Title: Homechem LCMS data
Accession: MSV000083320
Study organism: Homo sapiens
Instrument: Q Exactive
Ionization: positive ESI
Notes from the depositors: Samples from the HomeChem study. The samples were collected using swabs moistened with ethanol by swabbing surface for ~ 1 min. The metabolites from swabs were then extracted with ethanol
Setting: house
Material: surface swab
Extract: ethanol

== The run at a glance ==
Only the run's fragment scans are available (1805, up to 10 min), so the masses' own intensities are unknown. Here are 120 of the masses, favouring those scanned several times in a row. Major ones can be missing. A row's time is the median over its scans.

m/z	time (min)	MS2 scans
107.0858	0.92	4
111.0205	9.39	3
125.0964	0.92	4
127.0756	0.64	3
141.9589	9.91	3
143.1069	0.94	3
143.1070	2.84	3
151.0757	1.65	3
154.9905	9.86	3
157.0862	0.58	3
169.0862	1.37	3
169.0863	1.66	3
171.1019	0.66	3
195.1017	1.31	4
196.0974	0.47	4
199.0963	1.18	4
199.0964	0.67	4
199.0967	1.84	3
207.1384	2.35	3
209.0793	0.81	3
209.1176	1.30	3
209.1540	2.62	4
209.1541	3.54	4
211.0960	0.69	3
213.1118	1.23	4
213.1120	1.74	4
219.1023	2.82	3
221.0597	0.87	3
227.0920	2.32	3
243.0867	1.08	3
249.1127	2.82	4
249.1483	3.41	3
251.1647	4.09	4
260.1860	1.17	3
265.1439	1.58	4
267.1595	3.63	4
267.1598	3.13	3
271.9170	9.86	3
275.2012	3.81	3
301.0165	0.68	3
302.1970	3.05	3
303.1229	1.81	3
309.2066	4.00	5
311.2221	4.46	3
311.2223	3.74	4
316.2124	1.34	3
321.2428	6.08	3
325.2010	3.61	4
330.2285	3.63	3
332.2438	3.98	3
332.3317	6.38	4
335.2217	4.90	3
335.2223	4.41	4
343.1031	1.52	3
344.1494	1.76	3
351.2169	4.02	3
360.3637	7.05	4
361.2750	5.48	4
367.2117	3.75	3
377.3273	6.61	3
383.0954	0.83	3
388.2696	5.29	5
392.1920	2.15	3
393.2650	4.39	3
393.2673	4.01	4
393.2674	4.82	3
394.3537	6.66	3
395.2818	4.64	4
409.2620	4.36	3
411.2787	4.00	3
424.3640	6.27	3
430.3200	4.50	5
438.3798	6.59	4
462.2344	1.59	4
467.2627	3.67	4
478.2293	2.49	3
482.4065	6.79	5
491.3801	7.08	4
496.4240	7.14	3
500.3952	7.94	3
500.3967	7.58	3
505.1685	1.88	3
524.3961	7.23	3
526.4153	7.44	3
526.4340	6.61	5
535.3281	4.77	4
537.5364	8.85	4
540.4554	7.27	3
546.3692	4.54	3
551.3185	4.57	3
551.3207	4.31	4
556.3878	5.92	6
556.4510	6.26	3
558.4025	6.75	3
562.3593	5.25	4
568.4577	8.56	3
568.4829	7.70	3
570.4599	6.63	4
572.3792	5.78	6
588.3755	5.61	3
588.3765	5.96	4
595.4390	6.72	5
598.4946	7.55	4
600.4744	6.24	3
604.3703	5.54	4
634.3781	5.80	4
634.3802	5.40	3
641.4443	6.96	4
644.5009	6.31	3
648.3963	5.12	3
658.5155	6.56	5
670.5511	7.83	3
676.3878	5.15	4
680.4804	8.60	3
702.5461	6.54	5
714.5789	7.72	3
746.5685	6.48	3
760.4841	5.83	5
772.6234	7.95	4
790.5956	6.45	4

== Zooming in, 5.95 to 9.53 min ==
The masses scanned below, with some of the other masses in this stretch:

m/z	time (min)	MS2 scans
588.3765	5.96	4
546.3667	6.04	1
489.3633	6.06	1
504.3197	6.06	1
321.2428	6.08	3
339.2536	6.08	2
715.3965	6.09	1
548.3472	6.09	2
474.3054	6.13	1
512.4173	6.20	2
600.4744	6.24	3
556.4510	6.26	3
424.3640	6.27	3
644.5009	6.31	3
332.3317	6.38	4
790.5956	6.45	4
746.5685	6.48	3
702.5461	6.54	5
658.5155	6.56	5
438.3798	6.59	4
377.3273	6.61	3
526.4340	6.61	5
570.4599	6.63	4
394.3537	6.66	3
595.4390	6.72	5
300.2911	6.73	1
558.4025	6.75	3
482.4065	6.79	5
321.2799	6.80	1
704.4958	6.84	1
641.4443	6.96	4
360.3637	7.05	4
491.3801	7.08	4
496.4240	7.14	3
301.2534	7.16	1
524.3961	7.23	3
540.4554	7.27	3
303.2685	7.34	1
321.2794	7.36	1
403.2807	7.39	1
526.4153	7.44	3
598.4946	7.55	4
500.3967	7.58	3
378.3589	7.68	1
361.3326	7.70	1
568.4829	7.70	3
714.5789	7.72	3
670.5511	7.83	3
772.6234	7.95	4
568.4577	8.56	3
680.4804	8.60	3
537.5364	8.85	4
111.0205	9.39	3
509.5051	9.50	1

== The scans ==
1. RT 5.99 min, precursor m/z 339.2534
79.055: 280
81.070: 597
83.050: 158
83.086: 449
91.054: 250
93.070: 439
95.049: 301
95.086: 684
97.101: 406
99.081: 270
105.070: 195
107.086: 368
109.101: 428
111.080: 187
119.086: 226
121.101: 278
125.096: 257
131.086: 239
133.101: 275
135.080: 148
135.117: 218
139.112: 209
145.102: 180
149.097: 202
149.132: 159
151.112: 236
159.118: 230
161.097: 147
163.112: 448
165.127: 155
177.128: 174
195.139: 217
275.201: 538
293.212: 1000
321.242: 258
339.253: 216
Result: Tentatively the lipid FA 18:3;O2 ethyl ester (C20H34O4, [M+H]+).
Peak formulas, by exact mass: 79.055: C6H7+; 81.070: C6H9+; 83.050: C5H7O+; 83.086: C6H11+; 91.054: C7H7+; 93.070: C7H9+; 95.049: C6H7O+; 95.086: C7H11+; 97.101: C7H13+; 99.081: C6H11O+; 105.070: C8H9+; 107.086: C8H11+; 109.101: C8H13+; 111.080: C7H11O+; 119.086: C9H11+; 131.086: C10H11+; 135.117: C10H15+; 139.112: C9H15O+; 145.102: C11H13+; 149.097: C10H13O+ (loss of C10H22O3); 149.132: C11H17+ (loss of C9H18O4); 151.112: C10H15O+ (loss of C10H20O3); 159.118: C12H15+; 161.097: C11H13O+; 163.112: C11H15O+ (loss of C9H20O3); 165.127: C11H17O+ (loss of C9H18O3); 177.128: C12H17O+ (loss of C8H18O3); 195.139: C12H19O2+ (loss of C8H16O2); 275.201: C18H27O2+; 293.212: C18H29O3+ (loss of C2H6O); 321.242: C20H33O3+ (loss of H2O); 339.253: C20H35O4+ (precursor)

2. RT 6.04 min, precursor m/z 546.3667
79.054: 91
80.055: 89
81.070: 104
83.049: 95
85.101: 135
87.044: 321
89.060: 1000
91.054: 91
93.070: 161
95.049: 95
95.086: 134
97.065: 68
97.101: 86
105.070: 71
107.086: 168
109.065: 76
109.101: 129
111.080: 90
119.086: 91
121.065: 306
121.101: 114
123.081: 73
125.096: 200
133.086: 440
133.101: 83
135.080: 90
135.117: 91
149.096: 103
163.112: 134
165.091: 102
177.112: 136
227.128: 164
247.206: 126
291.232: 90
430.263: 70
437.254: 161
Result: Tentative composition C28H52NO9+. A better scan would help confirm this.
Candidates for C28H48O9 [M+NH4]+, with the chance of each: CC(C)(C)CC(C)(C)c1ccc(OCCOCCOCCOCCOCCOCCOCC(=O)O)cc1 (in silico): 0.12; CCCCCCCCc1ccc(OCCOCCOCCOCCOCCOCCOCC(=O)O)cc1: 0.03; something else: 0.85
Peak formulas, by exact mass: 79.054: C6H7+; 81.070: C6H9+; 83.049: C5H7O+; 85.101: C6H13+; 87.044: C4H7O2+; 89.060: C4H9O2+; 91.054: C7H7+; 93.070: C7H9+; 95.049: C6H7O+; 95.086: C7H11+; 97.065: C6H9O+; 97.101: C7H13+; 105.070: C8H9+; 107.086: C8H11+; 109.065: C7H9O+; 109.101: C8H13+; 111.080: C7H11O+; 119.086: C9H11+; 121.065: C8H9O+; 135.117: C10H15+; 149.096: C10H13O+; 163.112: C11H15O+; 165.091: C10H13O2+; 177.112: C8H17O4+; 227.128: C12H19O4+; 247.206: C17H27O+; 291.232: C19H31O2+

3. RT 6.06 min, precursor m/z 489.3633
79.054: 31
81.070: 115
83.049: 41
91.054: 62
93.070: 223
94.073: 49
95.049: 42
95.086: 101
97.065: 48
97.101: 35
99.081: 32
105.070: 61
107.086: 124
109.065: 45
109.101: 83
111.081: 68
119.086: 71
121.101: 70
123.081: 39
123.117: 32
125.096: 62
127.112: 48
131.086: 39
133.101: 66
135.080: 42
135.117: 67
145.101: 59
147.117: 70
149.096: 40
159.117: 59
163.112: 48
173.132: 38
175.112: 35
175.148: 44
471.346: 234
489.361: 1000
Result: C26H50NO7+; most likely C26H46O7 as [M+NH4]+. No structure assigned. The selected precursor is its M+1 isotope peak.

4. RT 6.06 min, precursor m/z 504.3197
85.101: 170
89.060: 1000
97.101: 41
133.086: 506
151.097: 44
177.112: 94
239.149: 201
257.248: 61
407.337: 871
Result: Likely C12-alkyl-5-ethoxy-sulfate, CCCCCCCCCCCCOCCOCCOCCOCCOCCOS(=O)(=O)O or a close isomer (C22H46O9S, [M+NH4]+). Class: Organic sulfuric acids and derivatives.
Peak formulas, by exact mass: 85.101: C6H13+; 89.060: C4H9O2+; 97.101: C7H13+; 151.097: C6H15O4+; 177.112: C8H17O4+; 239.149: C10H23O6+; 257.248: C16H33O2+; 407.337: C22H47O6+ (loss of H3NO3S)

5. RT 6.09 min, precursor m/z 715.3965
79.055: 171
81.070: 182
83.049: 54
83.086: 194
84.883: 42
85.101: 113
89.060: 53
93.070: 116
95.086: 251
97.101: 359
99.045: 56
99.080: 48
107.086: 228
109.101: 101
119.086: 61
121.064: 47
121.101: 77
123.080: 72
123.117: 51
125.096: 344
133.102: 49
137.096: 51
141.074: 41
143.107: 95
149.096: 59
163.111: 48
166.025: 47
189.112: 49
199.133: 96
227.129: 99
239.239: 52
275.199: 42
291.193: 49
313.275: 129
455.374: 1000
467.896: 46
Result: Low-mass fragments fit 143.107 C8H15O2+, 137.096 C9H13O+, 123.117 C9H15+, 119.086 C9H11+, 109.101 C8H13+, 107.086 C8H11+, 99.045 C5H7O2+, 97.101 C7H13+, 95.086 C7H11+, 93.070 C7H9+, 89.060 C4H9O2+, 85.101 C6H13+, 83.086 C6H11+, 83.049 C5H7O+, 81.070 C6H9+, 79.055 C6H7+. Candidate ion formulas, none certain: C42H55N2O8+, score 0.12.

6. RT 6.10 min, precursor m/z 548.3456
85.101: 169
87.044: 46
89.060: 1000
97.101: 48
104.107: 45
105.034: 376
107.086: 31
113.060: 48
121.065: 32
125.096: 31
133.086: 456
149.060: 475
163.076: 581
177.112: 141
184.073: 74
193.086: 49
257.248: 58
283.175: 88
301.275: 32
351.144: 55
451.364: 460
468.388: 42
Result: [M+NH4]+ of C24H50O10S; a weak lead is CCCCCCCCCCCCOCCOCCOCCOCCOCCOCCOS(=O)(=O)O or something close to it.
Peak formulas, by exact mass: 85.101: C6H13+; 87.044: C4H7O2+; 89.060: C4H9O2+; 97.101: C7H13+; 105.034: C7H5O+; 113.060: C6H9O2+; 149.060: C9H9O2+; 163.076: C10H11O2+; 177.112: C8H17O4+; 193.086: C11H13O3+; 257.248: C16H33O2+; 283.175: C12H27O7+; 451.364: C24H51O7+ (loss of H3NO3S)

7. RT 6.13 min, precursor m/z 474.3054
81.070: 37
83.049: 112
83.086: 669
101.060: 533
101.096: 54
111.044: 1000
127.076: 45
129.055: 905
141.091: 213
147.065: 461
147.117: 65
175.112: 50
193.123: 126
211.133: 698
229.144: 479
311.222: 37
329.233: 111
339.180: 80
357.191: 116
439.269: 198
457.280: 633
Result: C24H44NO8+; most likely C24H40O8 as [M+NH4]+. No structure assigned.
Candidates for C24H40O8 [M+NH4]+, with the chance of each: O=C1CCCCC(=O)OCCCCCCOC(=O)CCCCC(=O)OCCCCCCO1 (in silico): 0.21; something else: 0.79
Peak formulas, by exact mass: 83.049: C5H7O+; 83.086: C6H11+; 101.060: C5H9O2+; 101.096: C6H13O+; 111.044: C6H7O2+; 127.076: C7H11O2+; 129.055: C6H9O3+; 141.091: C8H13O2+; 147.065: C6H11O4+; 147.117: C11H15+; 175.112: C12H15O+; 193.123: C12H17O2+; 211.133: C12H19O3+; 229.144: C12H21O4+; 329.233: C18H33O5+ (loss of C6H11NO3); 357.191: C18H29O7+ (loss of C6H15NO); 439.269: C24H39O7+ (loss of H2O + NH3); 457.280: C24H41O8+ (loss of NH3)

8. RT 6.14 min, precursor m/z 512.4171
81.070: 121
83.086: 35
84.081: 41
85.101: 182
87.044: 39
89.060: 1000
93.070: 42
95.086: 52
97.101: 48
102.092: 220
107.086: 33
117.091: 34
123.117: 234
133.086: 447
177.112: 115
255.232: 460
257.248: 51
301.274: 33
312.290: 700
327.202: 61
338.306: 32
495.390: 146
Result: Tentative composition C26H58NO8+.
Peak formulas, by exact mass: 81.070: C6H9+; 85.101: C6H13+; 89.060: C4H9O2+; 93.070: C7H9+; 95.086: C7H11+; 97.101: C7H13+; 123.117: C9H15+; 177.112: C8H17O4+; 255.232: C16H31O2+; 257.248: C16H33O2+; 327.202: C14H31O8+ (loss of C12H27N); 495.390: C26H55O8+ (loss of NH3)

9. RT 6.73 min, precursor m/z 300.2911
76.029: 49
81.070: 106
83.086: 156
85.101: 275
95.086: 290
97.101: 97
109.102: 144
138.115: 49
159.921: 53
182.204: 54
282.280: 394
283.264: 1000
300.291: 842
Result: Likely Palmitoylethanolamide, CCCCCCCCCCCCCCCC(=O)NCCO or a close isomer (C18H37NO2, [M+H]+).
Peak formulas, by exact mass: 81.070: C6H9+; 83.086: C6H11+; 85.101: C6H13+; 95.086: C7H11+; 97.101: C7H13+; 109.102: C8H13+; 282.280: C18H36NO+ (loss of H2O); 283.264: C18H35O2+ (loss of NH3); 300.291: C18H38NO2+ (precursor)

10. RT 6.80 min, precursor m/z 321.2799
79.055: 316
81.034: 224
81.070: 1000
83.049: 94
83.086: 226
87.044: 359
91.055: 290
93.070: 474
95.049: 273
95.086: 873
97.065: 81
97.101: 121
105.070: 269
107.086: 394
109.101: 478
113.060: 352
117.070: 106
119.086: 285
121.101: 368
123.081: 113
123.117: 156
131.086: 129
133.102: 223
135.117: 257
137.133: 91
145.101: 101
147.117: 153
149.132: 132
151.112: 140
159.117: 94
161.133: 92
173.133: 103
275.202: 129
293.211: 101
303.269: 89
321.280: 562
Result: The ion is C21H37O2+.
Peak formulas, by exact mass: 79.055: C6H7+; 81.034: C5H5O+; 81.070: C6H9+; 83.049: C5H7O+; 83.086: C6H11+; 87.044: C4H7O2+; 91.055: C7H7+; 93.070: C7H9+; 95.049: C6H7O+; 95.086: C7H11+; 97.065: C6H9O+; 97.101: C7H13+; 105.070: C8H9+; 107.086: C8H11+; 109.101: C8H13+; 113.060: C6H9O2+; 117.070: C9H9+; 119.086: C9H11+; 123.117: C9H15+ (loss of C12H22O2); 131.086: C10H11+; 135.117: C10H15+ (loss of C11H22O2); 137.133: C10H17+ (loss of C11H20O2); 145.101: C11H13+; 147.117: C11H15+ (loss of C10H22O2); 149.132: C11H17+ (loss of C10H20O2); 151.112: C10H15O+ (loss of C11H22O); 159.117: C12H15+; 161.133: C12H17+ (loss of C9H20O2); 173.133: C13H17+; 303.269: C21H35O+ (loss of H2O); 321.280: C21H37O2+ (precursor)

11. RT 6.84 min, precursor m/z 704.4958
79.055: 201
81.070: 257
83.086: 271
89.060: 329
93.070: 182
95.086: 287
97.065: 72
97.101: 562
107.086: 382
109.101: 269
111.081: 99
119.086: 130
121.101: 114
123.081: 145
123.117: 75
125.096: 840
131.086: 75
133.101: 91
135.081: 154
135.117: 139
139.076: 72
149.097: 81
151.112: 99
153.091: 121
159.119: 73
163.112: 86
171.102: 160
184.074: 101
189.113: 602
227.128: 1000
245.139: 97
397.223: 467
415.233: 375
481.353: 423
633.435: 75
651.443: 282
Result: C37H70NO11+; most likely C37H66O11 as [M+NH4]+. No structure assigned.
Peak formulas, by exact mass: 79.055: C6H7+; 81.070: C6H9+; 83.086: C6H11+; 93.070: C7H9+; 95.086: C7H11+; 97.065: C6H9O+; 97.101: C7H13+; 107.086: C8H11+; 109.101: C8H13+; 111.081: C7H11O+; 119.086: C9H11+; 123.117: C9H15+; 131.086: C10H11+; 135.117: C10H15+; 139.076: C8H11O2+; 149.097: C10H13O+; 151.112: C10H15O+; 153.091: C9H13O2+; 163.112: C11H15O+; 171.102: C9H15O3+; 189.113: C9H17O4+; 227.128: C12H19O4+; 245.139: C12H21O5+; 415.233: C21H35O8+; 481.353: C28H49O6+; 633.435: C37H61O8+

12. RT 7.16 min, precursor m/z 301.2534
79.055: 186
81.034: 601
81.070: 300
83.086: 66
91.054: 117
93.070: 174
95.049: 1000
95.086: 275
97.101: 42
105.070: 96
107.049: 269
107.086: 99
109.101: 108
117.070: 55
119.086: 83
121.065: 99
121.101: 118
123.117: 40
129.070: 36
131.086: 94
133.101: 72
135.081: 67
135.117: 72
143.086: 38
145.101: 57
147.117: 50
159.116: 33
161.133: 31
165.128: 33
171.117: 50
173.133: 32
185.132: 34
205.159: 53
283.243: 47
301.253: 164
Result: The ion is C21H33O+.
Candidates, with the chance of each: 2-[(1E,8Z,11Z)-heptadeca-1,8,11-trienyl]furan, CCCCCC=CCC=CCCCCCC=Cc1ccco1 as [M+H]+: 0.44; 1,4-Epoxy-16-hydroxyheneicos-1,3,12,14-tetraene, CCCCCC(O)C=CC=CCCCCCCCc1ccco1 as [M+H-H2O]+: 0.09; something else: 0.47
Peak formulas, by exact mass: 79.055: C6H7+; 81.034: C5H5O+; 81.070: C6H9+; 83.086: C6H11+; 91.054: C7H7+; 93.070: C7H9+; 95.049: C6H7O+; 95.086: C7H11+; 97.101: C7H13+; 105.070: C8H9+ (loss of C13H24O); 107.049: C7H7O+ (loss of C14H26); 107.086: C8H11+ (loss of C13H22O); 109.101: C8H13+ (loss of C13H20O); 117.070: C9H9+ (loss of C12H24O); 119.086: C9H11+ (loss of C12H22O); 121.065: C8H9O+ (loss of C13H24); 131.086: C10H11+ (loss of C11H22O); 135.117: C10H15+ (loss of C11H18O); 145.101: C11H13+ (loss of C10H20O); 147.117: C11H15+ (loss of C10H18O); 171.117: C13H15+ (loss of C8H18O); 205.159: C14H21O+ (loss of C7H12); 283.243: C21H31+ (loss of H2O); 301.253: C21H33O+ (precursor)

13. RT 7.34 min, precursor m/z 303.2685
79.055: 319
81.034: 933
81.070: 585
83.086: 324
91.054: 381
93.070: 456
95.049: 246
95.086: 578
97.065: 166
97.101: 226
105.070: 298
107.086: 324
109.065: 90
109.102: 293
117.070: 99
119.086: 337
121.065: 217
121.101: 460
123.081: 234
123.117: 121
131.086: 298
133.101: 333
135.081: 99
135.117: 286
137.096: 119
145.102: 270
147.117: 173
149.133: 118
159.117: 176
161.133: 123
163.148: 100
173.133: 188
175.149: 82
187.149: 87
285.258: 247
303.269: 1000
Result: The ion is C21H35O+.
Candidates for C21H34O [M+H]+, with the chance of each: 2-[(8Z,11Z)-heptadeca-8,11-dienyl]furan, CCCCCC=CCC=CCCCCCCCc1ccco1: 0.11; something else: 0.89
Peak formulas, by exact mass: 79.055: C6H7+; 81.034: C5H5O+; 81.070: C6H9+; 83.086: C6H11+; 91.054: C7H7+; 93.070: C7H9+; 95.049: C6H7O+; 95.086: C7H11+; 97.065: C6H9O+; 97.101: C7H13+; 105.070: C8H9+ (loss of C13H26O); 107.086: C8H11+ (loss of C13H24O); 109.065: C7H9O+ (loss of C14H26); 109.102: C8H13+ (loss of C13H22O); 117.070: C9H9+ (loss of C12H26O); 119.086: C9H11+ (loss of C12H24O); 121.065: C8H9O+ (loss of C13H26); 123.117: C9H15+ (loss of C12H20O); 131.086: C10H11+ (loss of C11H24O); 135.117: C10H15+ (loss of C11H20O); 137.096: C9H13O+ (loss of C12H22); 145.102: C11H13+ (loss of C10H22O); 147.117: C11H15+ (loss of C10H20O); 149.133: C11H17+ (loss of C10H18O); 159.117: C12H15+ (loss of C9H20O); 161.133: C12H17+ (loss of C9H18O); 163.148: C12H19+ (loss of C9H16O); 173.133: C13H17+ (loss of C8H18O); 175.149: C13H19+ (loss of C8H16O); 187.149: C14H19+ (loss of C7H16O); 285.258: C21H33+ (loss of H2O); 303.269: C21H35O+ (precursor)

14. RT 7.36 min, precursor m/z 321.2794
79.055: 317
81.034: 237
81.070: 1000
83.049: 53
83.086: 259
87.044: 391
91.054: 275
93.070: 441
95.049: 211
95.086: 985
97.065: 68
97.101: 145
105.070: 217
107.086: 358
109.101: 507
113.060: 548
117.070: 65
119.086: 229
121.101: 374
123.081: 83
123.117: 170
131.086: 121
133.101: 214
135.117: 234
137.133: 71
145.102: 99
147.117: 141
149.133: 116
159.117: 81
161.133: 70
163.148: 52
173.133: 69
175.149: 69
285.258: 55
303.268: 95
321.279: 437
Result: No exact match. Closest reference: FA 20:2 ([M+H]+ 309.2788), shifted by +12.0000 (+C). So [M+H]+ of C21H36O2. Treat the relationship as a lead only.
Peak formulas, by exact mass: 79.055: C6H7+; 81.070: C6H9+; 83.049: C5H7O+; 83.086: C6H11+; 91.054: C7H7+; 93.070: C7H9+; 95.049: C6H7O+; 95.086: C7H11+; 97.065: C6H9O+; 97.101: C7H13+; 105.070: C8H9+; 107.086: C8H11+; 109.101: C8H13+; 117.070: C9H9+; 119.086: C9H11+; 123.117: C9H15+ (loss of C12H22O2); 131.086: C10H11+; 135.117: C10H15+ (loss of C11H22O2); 137.133: C10H17+ (loss of C11H20O2); 145.102: C11H13+; 147.117: C11H15+ (loss of C10H22O2); 149.133: C11H17+ (loss of C10H20O2); 159.117: C12H15+; 161.133: C12H17+ (loss of C9H20O2); 163.148: C12H19+ (loss of C9H18O2); 173.133: C13H17+; 175.149: C13H19+ (loss of C8H18O2); 285.258: C21H33+ (loss of 2 H2O); 303.268: C21H35O+ (loss of H2O); 321.279: C21H37O2+ (precursor)

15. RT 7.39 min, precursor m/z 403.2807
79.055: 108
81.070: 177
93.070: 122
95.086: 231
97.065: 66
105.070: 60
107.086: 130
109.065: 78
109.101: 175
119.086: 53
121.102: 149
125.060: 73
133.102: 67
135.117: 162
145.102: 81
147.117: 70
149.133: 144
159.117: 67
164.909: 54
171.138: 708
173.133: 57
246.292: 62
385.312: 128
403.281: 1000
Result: Low-mass fragments fit 173.133 C13H17+, 171.138 C10H19O2+, 159.117 C12H15+, 149.133 C11H17+, 147.117 C11H15+, 145.102 C11H13+, 135.117 C10H15+, 125.060 C7H9O2+, 119.086 C9H11+, 109.101 C8H13+, 109.065 C7H9O+, 107.086 C8H11+, 105.070 C8H9+, 97.065 C6H9O+, 95.086 C7H11+, 93.070 C7H9+, 81.070 C6H9+, 79.055 C6H7+.

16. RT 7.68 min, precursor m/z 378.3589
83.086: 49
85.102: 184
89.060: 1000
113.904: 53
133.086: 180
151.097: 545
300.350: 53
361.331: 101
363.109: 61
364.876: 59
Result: [M+NH4]+ of C21H44O4; a weak lead is 2-[2-(2-pentadecoxyethoxy)ethoxy]ethanol, CCCCCCCCCCCCCCCOCCOCCOCCO or something close to it.
Peak formulas, by exact mass: 83.086: C6H11+; 85.102: C6H13+; 151.097: C6H15O4+; 361.331: C21H45O4+ (loss of NH3)

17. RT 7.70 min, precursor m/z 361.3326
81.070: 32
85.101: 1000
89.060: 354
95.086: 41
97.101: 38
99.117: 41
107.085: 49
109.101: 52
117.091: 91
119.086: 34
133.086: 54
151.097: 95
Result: Appears at about the same time as scan 16, and together they fit one molecule, C21H44O4, as [M+NH4]+ there and [M+H]+ here. So this ion is probably C21H45O4+.
Candidates for C21H44O4 [M+H]+, with the chance of each: 2-[2-(2-pentadecoxyethoxy)ethoxy]ethanol, CCCCCCCCCCCCCCCOCCOCCOCCO: 0.37; something else: 0.63
Peak formulas, by exact mass: 85.101: C6H13+; 95.086: C7H11+; 99.117: C7H15+; 107.085: C8H11+; 109.101: C8H13+; 117.091: C6H13O2+; 151.097: C6H15O4+

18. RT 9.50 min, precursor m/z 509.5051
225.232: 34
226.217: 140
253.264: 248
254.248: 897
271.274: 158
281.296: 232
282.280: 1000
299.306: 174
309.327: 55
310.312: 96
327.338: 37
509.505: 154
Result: Likely N-[2-(tetradecanoylamino)ethyl]hexadecanamide, CCCCCCCCCCCCCCCC(=O)NCCNC(=O)CCCCCCCCCCCCC or a close isomer (C32H64N2O2, [M+H]+).
Peak formulas, by exact mass: 226.217: C14H28NO+; 253.264: C16H33N2+; 254.248: C16H32NO+; 271.274: C16H35N2O+; 281.296: C18H37N2+; 282.280: C18H36NO+; 299.306: C18H39N2O+; 309.327: C20H41N2+; 310.312: C20H40NO+ (loss of C12H25NO); 509.505: C32H65N2O2+ (precursor)

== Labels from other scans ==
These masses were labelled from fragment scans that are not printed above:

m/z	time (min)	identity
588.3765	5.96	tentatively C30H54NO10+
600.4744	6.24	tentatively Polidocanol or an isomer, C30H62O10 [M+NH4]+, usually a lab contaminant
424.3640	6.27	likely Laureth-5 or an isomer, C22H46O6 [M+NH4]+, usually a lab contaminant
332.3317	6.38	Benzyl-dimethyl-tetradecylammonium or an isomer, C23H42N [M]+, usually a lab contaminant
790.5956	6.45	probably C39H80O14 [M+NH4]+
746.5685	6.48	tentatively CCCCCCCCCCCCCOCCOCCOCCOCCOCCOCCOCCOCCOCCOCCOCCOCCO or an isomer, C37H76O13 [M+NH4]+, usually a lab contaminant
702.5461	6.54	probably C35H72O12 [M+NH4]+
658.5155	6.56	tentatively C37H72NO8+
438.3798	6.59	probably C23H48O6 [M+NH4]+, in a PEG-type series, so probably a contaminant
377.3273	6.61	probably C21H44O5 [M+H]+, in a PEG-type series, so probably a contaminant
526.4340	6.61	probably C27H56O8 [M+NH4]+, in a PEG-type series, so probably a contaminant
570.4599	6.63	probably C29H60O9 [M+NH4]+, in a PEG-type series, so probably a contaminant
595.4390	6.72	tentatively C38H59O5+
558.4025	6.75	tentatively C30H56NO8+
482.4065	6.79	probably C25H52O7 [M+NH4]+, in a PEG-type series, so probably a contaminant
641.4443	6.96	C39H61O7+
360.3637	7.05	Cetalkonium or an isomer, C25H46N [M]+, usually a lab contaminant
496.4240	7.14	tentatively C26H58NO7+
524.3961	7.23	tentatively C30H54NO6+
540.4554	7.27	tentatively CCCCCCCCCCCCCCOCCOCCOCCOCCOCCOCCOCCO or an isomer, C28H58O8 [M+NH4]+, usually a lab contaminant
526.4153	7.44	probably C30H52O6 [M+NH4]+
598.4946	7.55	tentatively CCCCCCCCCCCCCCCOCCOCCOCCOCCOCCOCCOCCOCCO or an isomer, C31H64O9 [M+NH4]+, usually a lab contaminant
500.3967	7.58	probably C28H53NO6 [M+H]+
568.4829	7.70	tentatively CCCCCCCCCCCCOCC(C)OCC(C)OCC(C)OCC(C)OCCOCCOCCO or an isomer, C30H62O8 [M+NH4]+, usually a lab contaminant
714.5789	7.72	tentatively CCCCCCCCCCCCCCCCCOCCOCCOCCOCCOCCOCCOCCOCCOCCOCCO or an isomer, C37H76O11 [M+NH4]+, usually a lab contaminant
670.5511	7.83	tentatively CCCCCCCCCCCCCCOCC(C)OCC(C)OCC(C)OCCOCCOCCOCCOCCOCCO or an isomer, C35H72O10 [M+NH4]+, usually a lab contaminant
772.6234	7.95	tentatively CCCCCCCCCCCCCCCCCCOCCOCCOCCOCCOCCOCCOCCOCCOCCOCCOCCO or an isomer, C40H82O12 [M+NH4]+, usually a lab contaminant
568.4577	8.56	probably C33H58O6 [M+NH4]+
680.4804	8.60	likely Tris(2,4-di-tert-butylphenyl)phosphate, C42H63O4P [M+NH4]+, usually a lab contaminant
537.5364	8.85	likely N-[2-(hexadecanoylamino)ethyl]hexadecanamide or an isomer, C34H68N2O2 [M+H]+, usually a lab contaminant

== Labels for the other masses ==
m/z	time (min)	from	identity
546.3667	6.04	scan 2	tentatively C28H52NO9+
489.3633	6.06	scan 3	perhaps an isotope peak of C26H50NO7+
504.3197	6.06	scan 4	likely C12-alkyl-5-ethoxy-sulfate or an isomer, C22H46O9S [M+NH4]+, usually a lab contaminant
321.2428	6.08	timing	probably [M+H-H2O]+ of the molecule that gives 339.2536 (tentatively FA 18:3;O2 ethyl ester)
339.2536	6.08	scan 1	tentatively FA 18:3;O2 ethyl ester, C20H34O4 [M+H]+
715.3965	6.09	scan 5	not assigned
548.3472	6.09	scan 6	tentatively CCCCCCCCCCCCOCCOCCOCCOCCOCCOCCOS(=O)(=O)O or an isomer, C24H50O10S [M+NH4]+, usually a lab contaminant
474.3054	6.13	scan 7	probably C24H40O8 [M+NH4]+
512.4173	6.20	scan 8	tentatively C26H58NO8+, in a PEG-type series, so probably a contaminant
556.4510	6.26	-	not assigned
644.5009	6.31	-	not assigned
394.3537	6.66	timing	probably [M+NH4]+ of the molecule that gives 377.3273 (C21H44O5), in a PEG-type series, so probably a contaminant
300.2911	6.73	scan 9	likely Palmitoylethanolamide or an isomer, C18H37NO2 [M+H]+
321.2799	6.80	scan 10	C21H37O2+
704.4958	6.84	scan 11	probably C37H66O11 [M+NH4]+
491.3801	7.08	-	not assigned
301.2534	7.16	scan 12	C21H33O+
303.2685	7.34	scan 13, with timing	probably [M+H-H2O]+ of the molecule that gives 321.2794 (C21H36O2)
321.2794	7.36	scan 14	probably C21H36O2 [M+H]+
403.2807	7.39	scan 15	not assigned
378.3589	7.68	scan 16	tentatively 2-[2-(2-pentadecoxyethoxy)ethoxy]ethanol or an isomer, C21H44O4 [M+NH4]+, usually a lab contaminant
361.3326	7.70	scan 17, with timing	probably [M+H]+ of the molecule that gives 378.3589 (tentatively 2-[2-(2-pentadecoxyethoxy)ethoxy]ethanol or an isomer), usually a lab contaminant
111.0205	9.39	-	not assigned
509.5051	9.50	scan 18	likely N-[2-(tetradecanoylamino)ethyl]hexadecanamide or an isomer, C32H64N2O2 [M+H]+, usually a lab contaminant

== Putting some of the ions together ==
- At 6.08 min, 2 masses probably come from one molecule, tentatively FA 18:3;O2 ethyl ester (C20H34O4): 339.2536 [M+H]+ and 321.2428 [M+H-H2O]+.
- At 6.61 min, 2 masses probably come from one molecule, C21H44O5, in a PEG-type series, so probably a contaminant: 377.3273 [M+H]+ and 394.3537 [M+NH4]+.
- At 7.36 min, 2 masses probably come from one molecule, C21H36O2: 321.2794 [M+H]+ and 303.2685 [M+H-H2O]+.
- At 7.68 min, 2 masses probably come from one molecule, tentatively 2-[2-(2-pentadecoxyethoxy)ethoxy]ethanol or an isomer (C21H44O4), usually a lab contaminant: 378.3589 [M+NH4]+ and 361.3326 [M+H]+.